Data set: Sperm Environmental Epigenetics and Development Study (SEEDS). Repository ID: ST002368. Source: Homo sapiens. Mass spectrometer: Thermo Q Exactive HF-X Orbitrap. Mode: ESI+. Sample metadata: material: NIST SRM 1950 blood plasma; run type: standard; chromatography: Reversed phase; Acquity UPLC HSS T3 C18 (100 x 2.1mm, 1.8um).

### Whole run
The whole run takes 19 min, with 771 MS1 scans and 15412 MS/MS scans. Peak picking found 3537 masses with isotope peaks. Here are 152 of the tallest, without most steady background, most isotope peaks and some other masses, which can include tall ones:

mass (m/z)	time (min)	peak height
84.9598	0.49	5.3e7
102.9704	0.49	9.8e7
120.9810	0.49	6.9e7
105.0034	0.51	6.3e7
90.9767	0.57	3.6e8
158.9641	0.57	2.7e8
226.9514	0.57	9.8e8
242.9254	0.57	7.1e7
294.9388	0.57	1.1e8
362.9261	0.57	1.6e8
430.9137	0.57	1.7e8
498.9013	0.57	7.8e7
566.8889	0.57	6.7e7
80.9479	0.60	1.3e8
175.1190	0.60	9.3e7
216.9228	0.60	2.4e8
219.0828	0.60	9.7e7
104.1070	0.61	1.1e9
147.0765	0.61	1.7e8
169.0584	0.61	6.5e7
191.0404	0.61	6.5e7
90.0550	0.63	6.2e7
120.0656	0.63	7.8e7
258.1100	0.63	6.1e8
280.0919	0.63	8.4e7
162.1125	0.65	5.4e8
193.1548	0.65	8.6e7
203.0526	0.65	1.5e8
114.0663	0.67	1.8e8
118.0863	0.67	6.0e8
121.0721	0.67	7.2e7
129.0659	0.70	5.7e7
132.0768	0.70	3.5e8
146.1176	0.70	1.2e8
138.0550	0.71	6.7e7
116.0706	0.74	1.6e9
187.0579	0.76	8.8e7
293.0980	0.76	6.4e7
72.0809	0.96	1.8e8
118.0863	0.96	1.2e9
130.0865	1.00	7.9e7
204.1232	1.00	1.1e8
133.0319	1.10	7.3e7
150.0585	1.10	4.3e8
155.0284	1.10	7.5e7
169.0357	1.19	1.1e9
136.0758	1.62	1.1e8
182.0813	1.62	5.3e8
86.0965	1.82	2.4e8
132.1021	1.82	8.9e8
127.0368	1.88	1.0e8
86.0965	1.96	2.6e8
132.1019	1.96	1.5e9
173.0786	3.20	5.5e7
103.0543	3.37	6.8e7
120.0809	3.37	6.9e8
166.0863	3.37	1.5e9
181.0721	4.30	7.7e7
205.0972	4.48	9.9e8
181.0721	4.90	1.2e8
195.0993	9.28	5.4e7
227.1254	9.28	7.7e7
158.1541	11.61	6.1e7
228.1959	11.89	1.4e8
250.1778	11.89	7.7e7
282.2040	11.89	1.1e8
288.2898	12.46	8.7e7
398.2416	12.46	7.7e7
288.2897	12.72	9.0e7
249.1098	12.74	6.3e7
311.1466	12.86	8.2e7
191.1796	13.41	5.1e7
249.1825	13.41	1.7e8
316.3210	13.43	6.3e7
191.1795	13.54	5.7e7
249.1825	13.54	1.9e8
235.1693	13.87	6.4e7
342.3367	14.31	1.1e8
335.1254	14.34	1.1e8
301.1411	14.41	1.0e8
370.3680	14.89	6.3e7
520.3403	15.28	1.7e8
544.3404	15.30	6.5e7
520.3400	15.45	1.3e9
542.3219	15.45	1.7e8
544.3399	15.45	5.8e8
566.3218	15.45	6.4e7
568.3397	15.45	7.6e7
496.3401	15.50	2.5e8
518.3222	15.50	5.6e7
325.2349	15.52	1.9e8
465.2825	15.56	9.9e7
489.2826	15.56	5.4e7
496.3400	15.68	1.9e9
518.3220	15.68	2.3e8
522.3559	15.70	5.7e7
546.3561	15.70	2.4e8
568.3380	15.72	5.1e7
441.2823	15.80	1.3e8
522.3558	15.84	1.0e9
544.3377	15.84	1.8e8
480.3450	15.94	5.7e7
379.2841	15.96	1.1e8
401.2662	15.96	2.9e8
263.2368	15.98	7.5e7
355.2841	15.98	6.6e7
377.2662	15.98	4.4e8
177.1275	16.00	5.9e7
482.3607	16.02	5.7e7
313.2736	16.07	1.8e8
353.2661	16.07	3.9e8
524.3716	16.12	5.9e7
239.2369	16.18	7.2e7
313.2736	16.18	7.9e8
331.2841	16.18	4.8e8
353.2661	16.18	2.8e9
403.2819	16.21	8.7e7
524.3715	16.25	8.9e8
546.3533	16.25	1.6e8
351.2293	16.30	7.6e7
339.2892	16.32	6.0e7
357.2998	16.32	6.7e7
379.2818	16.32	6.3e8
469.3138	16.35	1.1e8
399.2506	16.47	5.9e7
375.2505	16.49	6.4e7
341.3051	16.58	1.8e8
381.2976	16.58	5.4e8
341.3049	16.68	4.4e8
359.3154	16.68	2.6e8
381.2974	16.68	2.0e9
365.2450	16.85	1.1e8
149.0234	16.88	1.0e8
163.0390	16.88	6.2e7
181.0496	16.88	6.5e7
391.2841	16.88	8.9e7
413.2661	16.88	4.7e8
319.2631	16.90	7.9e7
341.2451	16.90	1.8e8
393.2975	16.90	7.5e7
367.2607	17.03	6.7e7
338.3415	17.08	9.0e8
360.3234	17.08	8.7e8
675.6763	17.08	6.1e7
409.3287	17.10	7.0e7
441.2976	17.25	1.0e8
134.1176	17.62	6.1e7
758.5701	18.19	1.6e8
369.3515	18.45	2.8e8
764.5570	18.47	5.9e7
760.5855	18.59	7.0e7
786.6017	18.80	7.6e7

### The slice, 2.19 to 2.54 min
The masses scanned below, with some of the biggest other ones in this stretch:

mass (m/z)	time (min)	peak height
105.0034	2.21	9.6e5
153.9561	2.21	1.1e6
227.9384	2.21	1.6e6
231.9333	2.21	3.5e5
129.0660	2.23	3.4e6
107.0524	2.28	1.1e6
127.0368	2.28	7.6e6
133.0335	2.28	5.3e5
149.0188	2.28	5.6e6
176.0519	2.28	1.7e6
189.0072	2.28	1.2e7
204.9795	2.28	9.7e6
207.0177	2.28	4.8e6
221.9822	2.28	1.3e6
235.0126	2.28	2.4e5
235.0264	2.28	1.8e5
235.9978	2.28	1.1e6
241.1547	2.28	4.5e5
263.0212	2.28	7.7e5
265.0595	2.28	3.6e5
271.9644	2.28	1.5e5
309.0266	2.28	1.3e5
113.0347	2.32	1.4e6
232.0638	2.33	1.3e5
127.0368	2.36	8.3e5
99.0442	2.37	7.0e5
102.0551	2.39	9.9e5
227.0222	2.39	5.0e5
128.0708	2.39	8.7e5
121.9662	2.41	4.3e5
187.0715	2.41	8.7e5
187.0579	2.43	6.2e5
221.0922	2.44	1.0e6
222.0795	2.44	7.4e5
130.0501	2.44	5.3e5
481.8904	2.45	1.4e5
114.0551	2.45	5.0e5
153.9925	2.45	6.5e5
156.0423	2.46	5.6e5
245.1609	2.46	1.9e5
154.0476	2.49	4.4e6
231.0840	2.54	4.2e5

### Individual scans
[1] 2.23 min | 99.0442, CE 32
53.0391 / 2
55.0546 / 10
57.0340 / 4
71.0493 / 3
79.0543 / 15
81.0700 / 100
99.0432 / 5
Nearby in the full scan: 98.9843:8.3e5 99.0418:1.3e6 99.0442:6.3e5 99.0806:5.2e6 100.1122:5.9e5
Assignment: Likely formula C5H6O2 ([M+H]+, ion C5H7O2+). Much of the strong signal is not assigned to this ion. The spectrum may be mixed.

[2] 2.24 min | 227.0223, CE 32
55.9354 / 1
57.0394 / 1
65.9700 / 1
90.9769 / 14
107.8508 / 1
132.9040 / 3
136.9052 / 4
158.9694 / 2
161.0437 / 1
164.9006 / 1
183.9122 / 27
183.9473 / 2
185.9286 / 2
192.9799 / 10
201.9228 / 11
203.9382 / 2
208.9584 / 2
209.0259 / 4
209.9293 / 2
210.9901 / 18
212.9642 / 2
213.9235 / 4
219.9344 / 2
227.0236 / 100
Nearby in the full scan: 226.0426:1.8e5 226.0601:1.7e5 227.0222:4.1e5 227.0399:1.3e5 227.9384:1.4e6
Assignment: Likely inorganic or metal-containing ion.

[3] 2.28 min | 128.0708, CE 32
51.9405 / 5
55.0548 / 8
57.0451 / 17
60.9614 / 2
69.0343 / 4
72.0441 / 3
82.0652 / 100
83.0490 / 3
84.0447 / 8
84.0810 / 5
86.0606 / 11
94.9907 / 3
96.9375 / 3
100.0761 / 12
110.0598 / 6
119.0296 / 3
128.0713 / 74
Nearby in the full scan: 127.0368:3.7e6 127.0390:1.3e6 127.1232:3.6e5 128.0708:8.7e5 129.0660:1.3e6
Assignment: Ion formula C6H10NO2+; adduct and structure open. Likely class: Carboxylic acids and derivatives.
Peaks: 55.0548 C4H7+ (loss of C2H3NO2); 69.0343 C4H5O+ (loss of C2H5NO); 82.0652 C5H8N+ (loss of CH2O2); 84.0447 C4H6NO+ (loss of C2H4O); 84.0810 C5H10N+ (loss of CO2); 86.0606 C4H8NO+ (loss of C2H2O); 100.0761 C5H10NO+ (loss of CO); 110.0598 C6H8NO+ (loss of H2O); 128.0713 precursor

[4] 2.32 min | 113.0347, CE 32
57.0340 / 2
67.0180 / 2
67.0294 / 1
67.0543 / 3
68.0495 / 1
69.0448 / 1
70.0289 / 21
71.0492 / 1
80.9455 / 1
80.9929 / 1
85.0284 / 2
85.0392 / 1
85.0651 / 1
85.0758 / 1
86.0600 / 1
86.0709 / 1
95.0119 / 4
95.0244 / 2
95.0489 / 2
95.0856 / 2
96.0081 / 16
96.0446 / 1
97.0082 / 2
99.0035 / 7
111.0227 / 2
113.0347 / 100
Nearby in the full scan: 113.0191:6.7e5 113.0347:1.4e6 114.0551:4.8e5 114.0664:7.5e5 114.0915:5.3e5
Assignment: Tentatively Uracil, O=c1cc[nH]c(=O)[nH]1 (C4H4N2O2, [M+H]+). The spectrum may be mixed.
Peaks: 57.0340 C3H5O+ (loss of CN2O); 67.0294 C3H3N2+ (loss of CH2O2); 69.0448 C3H5N2+ (loss of CO2); 70.0289 C3H4NO+ (loss of HNCO); 85.0392 C3H5N2O+ (loss of CO); 95.0244 C4H3N2O+ (loss of H2O); 96.0081 C4H2NO2+ (loss of NH3); 113.0347 precursor
Structure candidates for C4H4N2O2 [M+H]+, most likely first: Uracil, O=c1cc[nH]c(=O)[nH]1 (0.67); not listed (0.33)

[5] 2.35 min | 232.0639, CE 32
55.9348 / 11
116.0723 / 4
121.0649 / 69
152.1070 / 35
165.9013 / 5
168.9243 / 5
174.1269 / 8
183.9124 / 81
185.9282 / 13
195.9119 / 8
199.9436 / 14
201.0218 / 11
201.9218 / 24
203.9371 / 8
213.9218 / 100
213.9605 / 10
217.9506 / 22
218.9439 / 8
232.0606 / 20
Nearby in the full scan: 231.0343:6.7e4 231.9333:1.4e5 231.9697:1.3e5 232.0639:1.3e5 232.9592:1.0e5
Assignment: Best ion formula, uncertain: C9H14NO4S+. This spectrum alone may not be enough to confirm it. Much of the strong signal is not assigned to this ion. The spectrum may be mixed.

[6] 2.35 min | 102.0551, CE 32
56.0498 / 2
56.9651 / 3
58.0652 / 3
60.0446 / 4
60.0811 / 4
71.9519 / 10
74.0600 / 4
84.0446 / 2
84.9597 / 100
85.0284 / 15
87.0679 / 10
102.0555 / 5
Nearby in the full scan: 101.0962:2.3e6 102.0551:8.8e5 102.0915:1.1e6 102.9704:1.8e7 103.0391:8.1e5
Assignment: Ion formula C4H8NO2+; adduct and structure open. Much of the strong signal is not assigned to this ion. The spectrum may be mixed.

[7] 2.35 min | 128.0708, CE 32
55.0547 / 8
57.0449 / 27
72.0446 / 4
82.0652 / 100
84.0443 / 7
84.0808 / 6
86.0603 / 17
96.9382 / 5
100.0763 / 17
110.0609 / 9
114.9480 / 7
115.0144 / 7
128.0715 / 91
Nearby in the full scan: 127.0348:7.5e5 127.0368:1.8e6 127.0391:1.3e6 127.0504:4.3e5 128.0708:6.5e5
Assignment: Ion formula C6H10NO2+; adduct and structure open. Likely class: Carboxylic acids and derivatives.
Peaks: 55.0547 C4H7+ (loss of C2H3NO2); 72.0446 C3H6NO+ (loss of C3H4O); 82.0652 C5H8N+ (loss of CH2O2); 84.0443 C4H6NO+ (loss of C2H4O); 84.0808 C5H10N+ (loss of CO2); 86.0603 C4H8NO+ (loss of C2H2O); 100.0763 C5H10NO+ (loss of CO); 110.0609 C6H8NO+ (loss of H2O); 128.0715 precursor
Structure candidates, most likely first: 2,3,4,5-tetrahydropyridine-2-carboxylic acid, O=C(O)C1CCCC=N1 as [M+H]+ (0.12); O=C(O)C1CCC(O)CN1 as [M+H-H2O]+ (0.06); Allysine, NC(CCCC=O)C(=O)O as [M+H-H2O]+ (0.04); not listed (0.78)

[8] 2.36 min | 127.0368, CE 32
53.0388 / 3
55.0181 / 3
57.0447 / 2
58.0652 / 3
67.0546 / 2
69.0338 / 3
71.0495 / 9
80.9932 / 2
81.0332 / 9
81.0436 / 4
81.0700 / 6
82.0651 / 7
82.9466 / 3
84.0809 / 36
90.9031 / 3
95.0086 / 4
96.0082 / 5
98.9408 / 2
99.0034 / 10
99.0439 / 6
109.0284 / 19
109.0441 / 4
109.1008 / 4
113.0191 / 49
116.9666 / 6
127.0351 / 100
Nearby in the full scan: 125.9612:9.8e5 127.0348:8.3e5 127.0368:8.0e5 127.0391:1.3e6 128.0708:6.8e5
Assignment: By mass alone: 96.0082 C4H2NO2+, 81.0332 C5H5O+, 71.0495 C4H7O+, 55.0181 C3H3O+. The spectrum may be mixed.

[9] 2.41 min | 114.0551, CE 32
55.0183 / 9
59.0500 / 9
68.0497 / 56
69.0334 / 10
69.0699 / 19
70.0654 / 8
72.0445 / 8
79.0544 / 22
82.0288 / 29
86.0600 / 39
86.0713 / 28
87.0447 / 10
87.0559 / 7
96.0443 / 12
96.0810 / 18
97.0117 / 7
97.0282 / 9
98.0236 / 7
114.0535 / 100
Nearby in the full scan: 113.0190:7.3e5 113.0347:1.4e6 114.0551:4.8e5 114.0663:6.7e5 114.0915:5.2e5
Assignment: Likely formula C5H7NO2 ([M+H]+, ion C5H8NO2+).
Peaks: 55.0183 C3H3O+ (loss of C2H5NO); 59.0500 C3H7O+ (loss of C2HNO); 68.0497 C4H6N+ (loss of CH2O2); 69.0334 C4H5O+ (loss of CH3NO); 70.0654 C4H8N+ (loss of CO2); 72.0445 C3H6NO+ (loss of C2H2O); 82.0288 C4H4NO+ (loss of CH4O); 86.0600 C4H8NO+ (loss of CO); 87.0447 C4H7O2+ (loss of HCN); 96.0443 C5H6NO+ (loss of H2O); 97.0282 C5H5O2+ (loss of NH3); 98.0236 C4H4NO2+ (loss of CH4)

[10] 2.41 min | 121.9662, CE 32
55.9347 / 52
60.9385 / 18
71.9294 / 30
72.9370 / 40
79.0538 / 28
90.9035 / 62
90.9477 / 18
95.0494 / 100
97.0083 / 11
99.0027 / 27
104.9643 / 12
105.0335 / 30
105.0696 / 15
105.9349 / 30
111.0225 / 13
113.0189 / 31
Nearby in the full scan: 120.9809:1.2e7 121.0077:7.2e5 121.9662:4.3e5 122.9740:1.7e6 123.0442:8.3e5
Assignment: Unknown. The spectrum may be mixed.

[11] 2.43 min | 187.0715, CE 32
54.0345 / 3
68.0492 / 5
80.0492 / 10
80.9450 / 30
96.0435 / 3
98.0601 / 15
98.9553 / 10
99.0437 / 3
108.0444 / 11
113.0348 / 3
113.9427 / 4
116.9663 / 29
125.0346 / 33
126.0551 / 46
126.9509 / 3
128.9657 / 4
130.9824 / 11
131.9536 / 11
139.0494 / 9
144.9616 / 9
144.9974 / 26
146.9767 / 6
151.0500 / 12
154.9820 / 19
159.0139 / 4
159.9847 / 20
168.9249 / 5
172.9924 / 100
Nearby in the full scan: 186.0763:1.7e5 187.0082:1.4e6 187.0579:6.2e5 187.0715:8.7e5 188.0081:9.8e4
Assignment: Likely formula C7H10N2O4 ([M+H]+, ion C7H11N2O4+). Much of the strong signal is not assigned to this ion. The spectrum may be mixed.

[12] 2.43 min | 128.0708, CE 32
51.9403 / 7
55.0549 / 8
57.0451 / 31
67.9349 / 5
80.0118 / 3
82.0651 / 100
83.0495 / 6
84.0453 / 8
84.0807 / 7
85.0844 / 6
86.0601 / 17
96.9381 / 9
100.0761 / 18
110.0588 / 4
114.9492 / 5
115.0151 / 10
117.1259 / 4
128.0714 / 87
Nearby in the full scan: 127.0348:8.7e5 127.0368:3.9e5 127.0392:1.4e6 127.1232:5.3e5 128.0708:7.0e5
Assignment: Ion formula C6H10NO2+; adduct and structure open. Likely class: Carboxylic acids and derivatives.
Peaks: 55.0549 C4H7+ (loss of C2H3NO2); 82.0651 C5H8N+ (loss of CH2O2); 83.0495 C5H7O+ (loss of CH3NO); 84.0453 C4H6NO+ (loss of C2H4O); 84.0807 C5H10N+ (loss of CO2); 86.0601 C4H8NO+ (loss of C2H2O); 100.0761 C5H10NO+ (loss of CO); 128.0714 precursor
Structure candidates, most likely first: 2,3,4,5-tetrahydropyridine-2-carboxylic acid, O=C(O)C1CCCC=N1 as [M+H]+ (0.12); O=C(O)C1CCC(O)CN1 as [M+H-H2O]+ (0.06); Allysine, NC(CCCC=O)C(=O)O as [M+H-H2O]+ (0.04); not listed (0.78)

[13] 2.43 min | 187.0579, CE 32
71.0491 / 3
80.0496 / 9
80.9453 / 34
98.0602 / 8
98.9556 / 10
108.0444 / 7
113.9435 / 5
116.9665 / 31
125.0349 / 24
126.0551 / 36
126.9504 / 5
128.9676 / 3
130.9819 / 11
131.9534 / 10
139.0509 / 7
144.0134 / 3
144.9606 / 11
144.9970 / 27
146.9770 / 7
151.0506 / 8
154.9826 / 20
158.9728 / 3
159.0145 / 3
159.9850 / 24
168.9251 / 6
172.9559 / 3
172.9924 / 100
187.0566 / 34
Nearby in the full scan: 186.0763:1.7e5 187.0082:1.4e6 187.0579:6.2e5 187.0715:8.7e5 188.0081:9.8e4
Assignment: By mass alone: 125.0349 C5H5N2O2+, 108.0444 C6H6NO+, 80.0496 C5H6N+. The spectrum may be mixed.

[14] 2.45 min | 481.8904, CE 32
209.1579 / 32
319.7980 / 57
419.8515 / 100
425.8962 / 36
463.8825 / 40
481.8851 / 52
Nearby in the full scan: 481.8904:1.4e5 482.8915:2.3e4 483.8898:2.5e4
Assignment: Likely inorganic or metal-containing ion.

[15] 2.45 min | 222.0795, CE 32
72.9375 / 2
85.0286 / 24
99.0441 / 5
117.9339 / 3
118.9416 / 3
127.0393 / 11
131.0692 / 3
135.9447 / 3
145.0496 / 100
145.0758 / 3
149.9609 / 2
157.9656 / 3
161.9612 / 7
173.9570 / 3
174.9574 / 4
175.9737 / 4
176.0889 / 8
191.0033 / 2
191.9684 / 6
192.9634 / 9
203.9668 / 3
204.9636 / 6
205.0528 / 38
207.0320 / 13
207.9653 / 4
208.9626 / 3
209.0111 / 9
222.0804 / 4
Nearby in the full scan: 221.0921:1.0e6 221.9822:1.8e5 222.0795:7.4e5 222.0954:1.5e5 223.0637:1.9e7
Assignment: Formula candidates: C8H16NO4S+ 0.84. Top candidate: [M+H]+ of C8H15NO4S. Assuming C8H16NO4S+: assigned ions: 205.0528 C8H13O4S+, 145.0496 C6H9O4+, 127.0393 C6H7O3+, 99.0441 C5H7O2+, 85.0286 C4H5O2+. Losses from the precursor: NH3 to 205.0528.

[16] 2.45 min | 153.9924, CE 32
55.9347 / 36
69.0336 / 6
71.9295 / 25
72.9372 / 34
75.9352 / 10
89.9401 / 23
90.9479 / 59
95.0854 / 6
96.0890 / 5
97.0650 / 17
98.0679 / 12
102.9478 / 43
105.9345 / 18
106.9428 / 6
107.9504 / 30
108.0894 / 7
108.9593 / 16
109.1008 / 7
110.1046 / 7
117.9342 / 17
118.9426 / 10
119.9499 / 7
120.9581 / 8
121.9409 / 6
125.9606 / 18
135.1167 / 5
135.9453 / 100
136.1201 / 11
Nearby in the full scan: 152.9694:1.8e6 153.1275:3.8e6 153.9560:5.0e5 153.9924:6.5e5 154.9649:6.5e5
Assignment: Likely inorganic or metal-containing ion. The spectrum may be mixed.

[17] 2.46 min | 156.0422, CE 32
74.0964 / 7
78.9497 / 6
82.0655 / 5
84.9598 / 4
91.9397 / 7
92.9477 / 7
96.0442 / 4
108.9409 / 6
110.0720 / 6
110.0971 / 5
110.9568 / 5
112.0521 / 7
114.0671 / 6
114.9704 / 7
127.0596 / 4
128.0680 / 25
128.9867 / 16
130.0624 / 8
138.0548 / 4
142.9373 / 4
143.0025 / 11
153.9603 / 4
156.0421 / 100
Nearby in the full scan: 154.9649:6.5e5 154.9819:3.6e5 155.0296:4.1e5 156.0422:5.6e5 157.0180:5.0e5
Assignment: Losses from the precursor: CO2 to 112.0521.

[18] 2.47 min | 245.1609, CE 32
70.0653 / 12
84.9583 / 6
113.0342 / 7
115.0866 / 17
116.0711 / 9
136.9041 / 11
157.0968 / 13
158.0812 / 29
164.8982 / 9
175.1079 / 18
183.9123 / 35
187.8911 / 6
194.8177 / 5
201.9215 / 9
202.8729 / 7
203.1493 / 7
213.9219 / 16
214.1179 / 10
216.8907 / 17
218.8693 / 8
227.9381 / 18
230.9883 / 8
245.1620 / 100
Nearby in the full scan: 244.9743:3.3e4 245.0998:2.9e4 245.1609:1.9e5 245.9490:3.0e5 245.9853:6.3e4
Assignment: Ion formula C10H21N4O3+; adduct and structure open. This scan alone may not settle the call.

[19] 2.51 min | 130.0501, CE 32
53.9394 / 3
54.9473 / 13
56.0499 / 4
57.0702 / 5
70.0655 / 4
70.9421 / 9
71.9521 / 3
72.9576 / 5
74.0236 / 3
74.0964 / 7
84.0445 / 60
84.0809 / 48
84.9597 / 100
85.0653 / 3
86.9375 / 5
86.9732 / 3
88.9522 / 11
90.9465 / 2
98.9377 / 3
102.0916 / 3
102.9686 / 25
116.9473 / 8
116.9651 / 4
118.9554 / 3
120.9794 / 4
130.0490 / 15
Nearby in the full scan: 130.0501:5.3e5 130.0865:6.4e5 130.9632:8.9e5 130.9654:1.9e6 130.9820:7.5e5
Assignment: Ion formula C5H8NO3+; adduct and structure open. Much of the strong signal is not assigned to this ion. The spectrum may be mixed.

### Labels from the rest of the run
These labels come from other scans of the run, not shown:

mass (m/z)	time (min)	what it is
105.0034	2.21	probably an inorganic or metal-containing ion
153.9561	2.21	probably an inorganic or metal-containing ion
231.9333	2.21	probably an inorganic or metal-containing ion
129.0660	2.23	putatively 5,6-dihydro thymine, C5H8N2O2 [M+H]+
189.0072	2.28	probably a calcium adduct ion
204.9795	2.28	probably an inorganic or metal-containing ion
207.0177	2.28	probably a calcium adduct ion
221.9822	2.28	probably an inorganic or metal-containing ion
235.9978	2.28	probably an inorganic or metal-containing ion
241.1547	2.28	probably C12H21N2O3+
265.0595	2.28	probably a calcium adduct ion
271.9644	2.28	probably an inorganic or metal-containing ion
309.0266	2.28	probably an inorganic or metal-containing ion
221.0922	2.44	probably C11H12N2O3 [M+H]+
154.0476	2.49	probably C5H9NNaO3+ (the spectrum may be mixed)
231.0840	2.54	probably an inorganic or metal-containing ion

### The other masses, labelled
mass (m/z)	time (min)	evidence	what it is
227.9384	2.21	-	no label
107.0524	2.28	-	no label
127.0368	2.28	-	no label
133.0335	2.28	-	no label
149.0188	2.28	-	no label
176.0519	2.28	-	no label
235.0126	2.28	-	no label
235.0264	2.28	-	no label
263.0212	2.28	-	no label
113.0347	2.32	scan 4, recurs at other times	tentatively Uracil, C4H4N2O2 [M+H]+ (the spectrum may be mixed) (perhaps background, or a peak's tail)
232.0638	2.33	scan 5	tentatively C9H14NO4S+ (the spectrum may be mixed)
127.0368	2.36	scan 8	no label
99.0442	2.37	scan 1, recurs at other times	probably C5H6O2 [M+H]+ (the spectrum may be mixed) (perhaps background, or a peak's tail)
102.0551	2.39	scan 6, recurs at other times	probably C4H8NO2+ (the spectrum may be mixed) (perhaps background, or a peak's tail)
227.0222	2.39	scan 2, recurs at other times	probably an inorganic or metal-containing ion (perhaps background, or a peak's tail)
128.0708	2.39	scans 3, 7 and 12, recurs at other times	C6H10NO2+ (perhaps background, or a peak's tail)
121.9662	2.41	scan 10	no label
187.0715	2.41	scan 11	probably C7H10N2O4 [M+H]+ (the spectrum may be mixed)
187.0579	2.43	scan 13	no label
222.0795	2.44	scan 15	no label
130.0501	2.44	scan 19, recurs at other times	probably C5H8NO3+ (the spectrum may be mixed) (perhaps background, or a peak's tail)
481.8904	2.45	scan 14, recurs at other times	probably an inorganic or metal-containing ion (perhaps background, or a peak's tail)
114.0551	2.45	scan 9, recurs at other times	probably C5H7NO2 [M+H]+ (perhaps background, or a peak's tail)
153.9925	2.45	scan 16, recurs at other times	probably an inorganic or metal-containing ion (perhaps background, or a peak's tail)
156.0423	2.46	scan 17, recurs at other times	no label (perhaps background, or a peak's tail)
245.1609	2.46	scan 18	probably C10H21N4O3+